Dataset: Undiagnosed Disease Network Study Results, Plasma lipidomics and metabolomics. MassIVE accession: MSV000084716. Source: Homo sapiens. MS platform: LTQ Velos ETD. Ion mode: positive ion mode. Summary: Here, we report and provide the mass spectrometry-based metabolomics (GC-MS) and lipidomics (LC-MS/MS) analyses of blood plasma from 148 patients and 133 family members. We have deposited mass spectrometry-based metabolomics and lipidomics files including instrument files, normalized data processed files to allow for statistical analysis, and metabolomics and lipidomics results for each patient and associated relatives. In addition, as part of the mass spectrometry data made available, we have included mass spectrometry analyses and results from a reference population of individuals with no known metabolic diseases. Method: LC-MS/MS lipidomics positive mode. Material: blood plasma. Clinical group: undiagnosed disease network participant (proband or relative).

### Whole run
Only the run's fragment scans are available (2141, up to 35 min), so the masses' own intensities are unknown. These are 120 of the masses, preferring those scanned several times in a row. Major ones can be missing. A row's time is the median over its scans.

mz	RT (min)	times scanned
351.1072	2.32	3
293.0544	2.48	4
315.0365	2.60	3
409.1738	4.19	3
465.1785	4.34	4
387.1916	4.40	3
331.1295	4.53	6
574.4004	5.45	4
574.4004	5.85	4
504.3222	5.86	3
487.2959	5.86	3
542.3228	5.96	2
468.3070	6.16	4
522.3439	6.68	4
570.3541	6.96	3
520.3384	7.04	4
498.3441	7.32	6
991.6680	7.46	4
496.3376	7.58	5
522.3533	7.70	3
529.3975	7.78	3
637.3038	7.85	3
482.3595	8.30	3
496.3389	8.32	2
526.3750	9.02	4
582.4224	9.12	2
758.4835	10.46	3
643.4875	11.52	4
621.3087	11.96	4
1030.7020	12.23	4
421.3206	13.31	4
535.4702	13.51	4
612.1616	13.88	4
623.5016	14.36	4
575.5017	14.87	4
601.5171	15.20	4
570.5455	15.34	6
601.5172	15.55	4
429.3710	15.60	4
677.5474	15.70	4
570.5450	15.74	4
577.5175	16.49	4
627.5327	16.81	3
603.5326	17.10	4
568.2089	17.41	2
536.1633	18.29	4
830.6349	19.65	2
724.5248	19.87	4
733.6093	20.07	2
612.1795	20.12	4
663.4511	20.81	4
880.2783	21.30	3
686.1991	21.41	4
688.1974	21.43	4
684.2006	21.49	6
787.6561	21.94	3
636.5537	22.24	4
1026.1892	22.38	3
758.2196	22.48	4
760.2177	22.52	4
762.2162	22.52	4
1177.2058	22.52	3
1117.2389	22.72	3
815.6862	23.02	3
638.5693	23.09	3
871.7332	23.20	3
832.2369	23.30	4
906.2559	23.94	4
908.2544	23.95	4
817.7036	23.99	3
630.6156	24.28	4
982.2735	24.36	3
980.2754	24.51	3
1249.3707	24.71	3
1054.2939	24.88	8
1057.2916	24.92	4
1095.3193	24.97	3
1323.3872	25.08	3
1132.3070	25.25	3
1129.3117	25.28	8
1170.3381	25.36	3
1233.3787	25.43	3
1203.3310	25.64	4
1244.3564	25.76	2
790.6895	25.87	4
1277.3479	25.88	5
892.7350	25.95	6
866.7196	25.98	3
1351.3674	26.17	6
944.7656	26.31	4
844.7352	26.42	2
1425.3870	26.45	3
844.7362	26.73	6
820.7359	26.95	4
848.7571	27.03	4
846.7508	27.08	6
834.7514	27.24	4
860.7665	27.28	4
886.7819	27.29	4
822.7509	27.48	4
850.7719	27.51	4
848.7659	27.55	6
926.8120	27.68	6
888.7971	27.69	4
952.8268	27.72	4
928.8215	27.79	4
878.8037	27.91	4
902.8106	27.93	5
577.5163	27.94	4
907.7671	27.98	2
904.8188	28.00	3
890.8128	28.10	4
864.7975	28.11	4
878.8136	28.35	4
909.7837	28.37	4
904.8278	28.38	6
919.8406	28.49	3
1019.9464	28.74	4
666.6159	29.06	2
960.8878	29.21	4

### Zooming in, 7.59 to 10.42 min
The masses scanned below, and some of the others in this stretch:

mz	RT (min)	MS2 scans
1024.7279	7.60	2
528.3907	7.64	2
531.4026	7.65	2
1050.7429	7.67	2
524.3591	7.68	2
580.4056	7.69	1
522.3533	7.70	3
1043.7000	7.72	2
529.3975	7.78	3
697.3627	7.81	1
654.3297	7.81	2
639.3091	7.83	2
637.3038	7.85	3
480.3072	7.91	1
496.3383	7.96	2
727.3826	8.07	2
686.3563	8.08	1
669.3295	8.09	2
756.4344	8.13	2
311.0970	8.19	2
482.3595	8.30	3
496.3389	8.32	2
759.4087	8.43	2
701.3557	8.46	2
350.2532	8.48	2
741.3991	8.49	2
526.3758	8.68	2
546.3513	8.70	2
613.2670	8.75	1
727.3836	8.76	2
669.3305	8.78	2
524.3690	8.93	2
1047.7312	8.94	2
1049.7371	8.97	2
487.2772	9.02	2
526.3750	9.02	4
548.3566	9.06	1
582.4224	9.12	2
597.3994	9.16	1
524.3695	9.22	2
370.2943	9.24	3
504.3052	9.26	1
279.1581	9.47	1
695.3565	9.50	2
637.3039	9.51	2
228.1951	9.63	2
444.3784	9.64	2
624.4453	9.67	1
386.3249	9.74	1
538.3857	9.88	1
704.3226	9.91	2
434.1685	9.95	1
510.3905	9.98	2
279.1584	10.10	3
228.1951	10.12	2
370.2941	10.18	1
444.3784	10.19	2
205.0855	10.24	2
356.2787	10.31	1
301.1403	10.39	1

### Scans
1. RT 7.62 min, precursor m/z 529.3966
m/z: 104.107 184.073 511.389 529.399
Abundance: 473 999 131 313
Mass differences fit H2O to 511.389. Ranked ion formulas (unconfirmed): C32H53N2O4+, score 0.64. The first would be C32H52N2O4 as [M+H]+. If C32H53N2O4+: assigned ions: 511.389 C32H51N2O3+, 104.107 C5H14NO+.

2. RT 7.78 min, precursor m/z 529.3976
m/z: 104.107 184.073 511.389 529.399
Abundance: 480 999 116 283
Mass differences fit H2O to 511.389. By mass alone: 104.107 C5H14NO+. Often a marker: 104.107 (choline); isomers are possible. Ranked ion formulas (unconfirmed): C25H58N2O7P+, score 0.14.

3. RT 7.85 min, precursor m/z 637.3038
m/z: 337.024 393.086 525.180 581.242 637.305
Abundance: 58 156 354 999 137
Tentative composition C33H51O8P2+. This ion alone may not settle the call. Confidence 0.66.
Annotated peaks: m/z 337.024 C11H15O8P2+; m/z 393.086 C15H23O8P2+; m/z 525.180 C25H35O8P2+ (C8H16 lost); m/z 581.242 C29H43O8P2+ (C4H8 lost); m/z 637.305 C33H51O8P2+ precursor

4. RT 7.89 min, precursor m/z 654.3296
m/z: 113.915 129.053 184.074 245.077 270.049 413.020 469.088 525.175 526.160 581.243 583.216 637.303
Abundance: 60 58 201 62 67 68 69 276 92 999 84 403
Tentative composition C33H54NO8P2+. This scan alone may not settle the call. Confidence 0.79.
Annotated peaks: m/z 184.074 C5H15NO4P+; m/z 270.049 C4H18NO8P2+; m/z 581.243 C29H43O8P2+ (C4H11N lost); m/z 637.303 C33H51O8P2+ (NH3 lost)

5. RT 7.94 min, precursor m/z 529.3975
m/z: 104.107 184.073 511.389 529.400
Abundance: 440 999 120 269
Mass differences fit H2O to 511.389. Ranked ion formulas (unconfirmed): C32H53N2O4+, score 0.85; C25H58N2O7P+, score 0.13. The first would be C32H52N2O4 as [M+H]+. If C32H53N2O4+: fragments: 511.389 C32H51N2O3+, 104.107 C5H14NO+.

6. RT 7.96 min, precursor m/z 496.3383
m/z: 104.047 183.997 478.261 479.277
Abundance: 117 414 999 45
Composition C24H51NO7P+; not identified further. This scan alone may not settle the call. Some main peaks are unassigned, so the spectrum may be mixed.

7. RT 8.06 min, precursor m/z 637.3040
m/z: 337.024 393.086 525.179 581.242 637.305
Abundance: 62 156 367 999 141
Tentative composition C33H51O8P2+. This ion alone may not settle the call. Confidence 0.67.
Annotated peaks: m/z 337.024 C11H15O8P2+; m/z 393.086 C15H23O8P2+; m/z 525.179 C25H35O8P2+ (C8H16 lost); m/z 581.242 C29H43O8P2+ (C4H8 lost); m/z 637.305 C33H51O8P2+ precursor

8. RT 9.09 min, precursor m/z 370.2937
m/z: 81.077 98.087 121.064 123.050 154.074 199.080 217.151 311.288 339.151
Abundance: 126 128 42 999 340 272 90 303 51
Tentative composition C21H40NO4+. This scan alone may not settle the call. Some main peaks are unassigned, so the spectrum may be mixed.

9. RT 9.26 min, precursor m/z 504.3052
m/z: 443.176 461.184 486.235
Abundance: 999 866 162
Tentative composition C23H48NNaO7P+. This scan alone may not settle the call. Some main peaks are unassigned, so the spectrum may be mixed.

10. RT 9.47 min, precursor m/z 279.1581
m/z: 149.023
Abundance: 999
[M+H]+ of C16H22O4; a weak lead is Dibutyl phthalate, CCCCOC(=O)c1ccccc1C(=O)OCCCC or something close to it. Confidence 0.52. Class: Benzene and substituted derivatives.
Annotated peaks: m/z 149.023 C8H5O3+ (C8H18O lost)

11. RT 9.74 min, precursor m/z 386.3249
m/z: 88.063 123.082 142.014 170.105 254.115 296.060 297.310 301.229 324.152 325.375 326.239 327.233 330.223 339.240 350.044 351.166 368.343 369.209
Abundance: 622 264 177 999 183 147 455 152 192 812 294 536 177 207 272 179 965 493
Tentative composition C22H44NO4+.

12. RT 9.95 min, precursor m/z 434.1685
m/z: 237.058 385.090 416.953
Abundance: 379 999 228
Tentative composition C22H26F2N3O2S+. This scan alone may not settle the call. Some main peaks are unassigned, so the spectrum may be mixed.

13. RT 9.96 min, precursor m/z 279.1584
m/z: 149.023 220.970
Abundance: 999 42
C16H23O4+; most likely C16H22O4 as [M+H]+. No structure assigned. Confidence 0.96. Class: Benzene and substituted derivatives.
Annotated peaks: m/z 149.023 C8H5O3+ (C8H18O lost)

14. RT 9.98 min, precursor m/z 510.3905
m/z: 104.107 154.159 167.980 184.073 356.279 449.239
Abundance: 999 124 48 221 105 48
A weak lead: LPC O-18:0, C26H56NO6P, [M+H]+. Confidence 0.66.
Annotated peaks: m/z 104.107 C5H14NO+; m/z 154.159 C10H20N+; m/z 184.073 C5H15NO4P+

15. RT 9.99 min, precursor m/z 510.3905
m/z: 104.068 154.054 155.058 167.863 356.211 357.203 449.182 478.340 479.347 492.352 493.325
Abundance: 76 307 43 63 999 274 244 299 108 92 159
Tentative composition C26H57NO6P+.

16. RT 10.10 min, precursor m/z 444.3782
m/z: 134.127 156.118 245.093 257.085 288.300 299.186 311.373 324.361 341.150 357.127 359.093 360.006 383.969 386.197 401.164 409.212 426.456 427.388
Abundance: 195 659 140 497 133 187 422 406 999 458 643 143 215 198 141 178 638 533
Likely siloxane background ion. This scan alone may not settle the call. Confidence 0.93.

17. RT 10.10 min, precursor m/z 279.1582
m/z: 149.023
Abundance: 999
C16H23O4+; most likely C16H22O4 as [M+H]+. No structure assigned. Confidence 0.77. Class: Benzene and substituted derivatives.
Candidates for C16H22O4 [M+H]+, with the chance of each: Diisobutyl phthalate, CC(C)COC(=O)c1ccccc1C(=O)OCC(C)C, p=0.29; Dibutyl phthalate, CCCCOC(=O)c1ccccc1C(=O)OCCCC, p=0.07; Octyl hydrogen phthalate, CCCCCCCCOC(=O)c1ccccc1C(=O)O, p=0.06; 2-Methyl butyl propyl phthalate, CCCOC(=O)c1ccccc1C(=O)OCC(C)CC, p=0.03; not listed, p=0.55
Annotated peaks: m/z 149.023 C8H5O3+ (C8H18O lost)

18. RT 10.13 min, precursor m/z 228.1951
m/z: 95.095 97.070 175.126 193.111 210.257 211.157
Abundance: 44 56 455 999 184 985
Tentative composition C13H26NO2+. This scan alone may not settle the call. Some main peaks are unassigned, so the spectrum may be mixed.

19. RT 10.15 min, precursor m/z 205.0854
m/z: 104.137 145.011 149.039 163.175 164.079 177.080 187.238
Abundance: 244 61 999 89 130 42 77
C12H13O3+; most likely C12H12O3 as [M+H]+. No structure assigned.

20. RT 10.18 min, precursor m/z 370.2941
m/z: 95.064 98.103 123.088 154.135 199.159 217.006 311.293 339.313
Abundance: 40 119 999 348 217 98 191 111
Tentative composition C21H40NO4+. This scan alone may not settle the call.

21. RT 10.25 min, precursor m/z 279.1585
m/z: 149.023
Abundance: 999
[M+H]+ of C16H22O4; a weak lead is Dibutyl phthalate, CCCCOC(=O)c1ccccc1C(=O)OCCCC or something close to it. Confidence 0.52. Class: Benzene and substituted derivatives.
Annotated peaks: m/z 149.023 C8H5O3+ (C8H18O lost)

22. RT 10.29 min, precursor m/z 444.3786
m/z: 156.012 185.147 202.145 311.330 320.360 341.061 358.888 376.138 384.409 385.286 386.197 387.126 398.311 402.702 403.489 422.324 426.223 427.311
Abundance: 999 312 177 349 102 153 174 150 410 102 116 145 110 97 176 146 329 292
Likely siloxane background ion. This scan alone may not settle the call. Confidence 0.93.

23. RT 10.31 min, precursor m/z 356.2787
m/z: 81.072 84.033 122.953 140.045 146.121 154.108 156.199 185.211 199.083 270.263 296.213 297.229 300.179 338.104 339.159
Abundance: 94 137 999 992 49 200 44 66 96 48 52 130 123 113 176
Tentative composition C20H38NO4+. This scan alone may not settle the call. Some main peaks are unassigned, so the spectrum may be mixed.

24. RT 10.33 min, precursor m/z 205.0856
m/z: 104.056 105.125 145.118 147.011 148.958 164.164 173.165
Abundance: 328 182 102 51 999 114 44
Tentative composition C12H13O3+. This scan alone may not settle the call. Some main peaks are unassigned, so the spectrum may be mixed.

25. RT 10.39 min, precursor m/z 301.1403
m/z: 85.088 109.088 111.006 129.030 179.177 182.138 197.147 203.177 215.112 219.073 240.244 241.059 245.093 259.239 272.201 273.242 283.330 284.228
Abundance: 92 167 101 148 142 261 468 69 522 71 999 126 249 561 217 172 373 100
Composition C16H22NaO4+; not identified further. This ion alone may not settle the call.

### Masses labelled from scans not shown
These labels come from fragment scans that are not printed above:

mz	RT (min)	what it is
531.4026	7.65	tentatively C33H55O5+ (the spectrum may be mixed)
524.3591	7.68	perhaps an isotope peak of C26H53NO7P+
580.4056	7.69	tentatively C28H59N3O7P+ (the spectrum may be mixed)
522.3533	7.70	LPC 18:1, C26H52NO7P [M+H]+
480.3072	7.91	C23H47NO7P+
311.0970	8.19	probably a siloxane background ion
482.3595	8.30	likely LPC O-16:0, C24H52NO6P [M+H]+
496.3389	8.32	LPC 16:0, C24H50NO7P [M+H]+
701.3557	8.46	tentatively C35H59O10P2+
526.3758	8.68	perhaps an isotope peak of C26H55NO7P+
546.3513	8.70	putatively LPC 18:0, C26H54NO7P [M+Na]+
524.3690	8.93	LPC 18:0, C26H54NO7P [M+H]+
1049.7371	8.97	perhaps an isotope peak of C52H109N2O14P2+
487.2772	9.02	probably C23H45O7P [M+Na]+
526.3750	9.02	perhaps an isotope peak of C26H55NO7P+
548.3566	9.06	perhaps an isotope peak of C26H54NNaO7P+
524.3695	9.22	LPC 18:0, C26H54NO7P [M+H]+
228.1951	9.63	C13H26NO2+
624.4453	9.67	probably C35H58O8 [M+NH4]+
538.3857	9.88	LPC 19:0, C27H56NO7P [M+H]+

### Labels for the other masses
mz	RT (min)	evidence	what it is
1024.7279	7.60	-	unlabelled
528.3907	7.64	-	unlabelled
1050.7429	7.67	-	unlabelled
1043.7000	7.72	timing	probably [2M+H]+ of the molecule that gives 522.3533 (LPC 18:1)
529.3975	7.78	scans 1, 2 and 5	unlabelled
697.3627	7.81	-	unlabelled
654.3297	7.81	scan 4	tentatively C33H54NO8P2+
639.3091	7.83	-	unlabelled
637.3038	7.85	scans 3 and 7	tentatively C33H51O8P2+
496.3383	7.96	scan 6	probably C24H51NO7P+ (the spectrum may be mixed)
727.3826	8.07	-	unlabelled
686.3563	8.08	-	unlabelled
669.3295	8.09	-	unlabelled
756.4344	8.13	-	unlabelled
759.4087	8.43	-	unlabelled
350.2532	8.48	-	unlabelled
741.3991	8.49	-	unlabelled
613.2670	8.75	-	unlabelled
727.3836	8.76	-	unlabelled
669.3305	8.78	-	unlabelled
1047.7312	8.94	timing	probably [2M+H]+ of the molecule that gives 524.3690 (LPC 18:0)
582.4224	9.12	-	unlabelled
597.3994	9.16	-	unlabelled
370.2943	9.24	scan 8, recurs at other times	tentatively C21H40NO4+ (the spectrum may be mixed) (perhaps background, or a peak's tail)
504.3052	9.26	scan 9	tentatively C23H48NNaO7P+ (the spectrum may be mixed)
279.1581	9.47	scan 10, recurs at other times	tentatively Dibutyl phthalate or an isomer, C16H22O4 [M+H]+, usually a lab contaminant (perhaps background, or a peak's tail)
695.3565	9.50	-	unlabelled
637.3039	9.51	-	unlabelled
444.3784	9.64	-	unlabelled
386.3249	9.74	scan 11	tentatively C22H44NO4+
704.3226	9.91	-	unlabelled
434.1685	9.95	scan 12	tentatively C22H26F2N3O2S+ (the spectrum may be mixed)
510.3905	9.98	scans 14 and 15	tentatively LPC O-18:0, C26H56NO6P [M+H]+
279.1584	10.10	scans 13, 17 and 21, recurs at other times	tentatively Dibutyl phthalate or an isomer, C16H22O4 [M+H]+, usually a lab contaminant (perhaps background, or a peak's tail)
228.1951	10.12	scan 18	tentatively C13H26NO2+ (the spectrum may be mixed)
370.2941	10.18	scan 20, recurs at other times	tentatively C21H40NO4+ (perhaps background, or a peak's tail)
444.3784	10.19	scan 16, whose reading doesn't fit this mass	unlabelled
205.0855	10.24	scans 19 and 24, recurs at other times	probably C12H12O3 [M+H]+ (perhaps background, or a peak's tail)
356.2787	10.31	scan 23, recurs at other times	tentatively C20H38NO4+ (the spectrum may be mixed) (perhaps background, or a peak's tail)
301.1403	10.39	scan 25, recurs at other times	probably C16H22NaO4+ (perhaps background, or a peak's tail)

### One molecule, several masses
- At 7.70 min, 2 masses probably come from one molecule, LPC 18:1 (C26H52NO7P): 522.3533 [M+H]+ and 1043.7000 [2M+H]+.
- At 8.93 min, 2 masses probably come from one molecule, LPC 18:0 (C26H54NO7P): 524.3690 [M+H]+ and 1047.7312 [2M+H]+.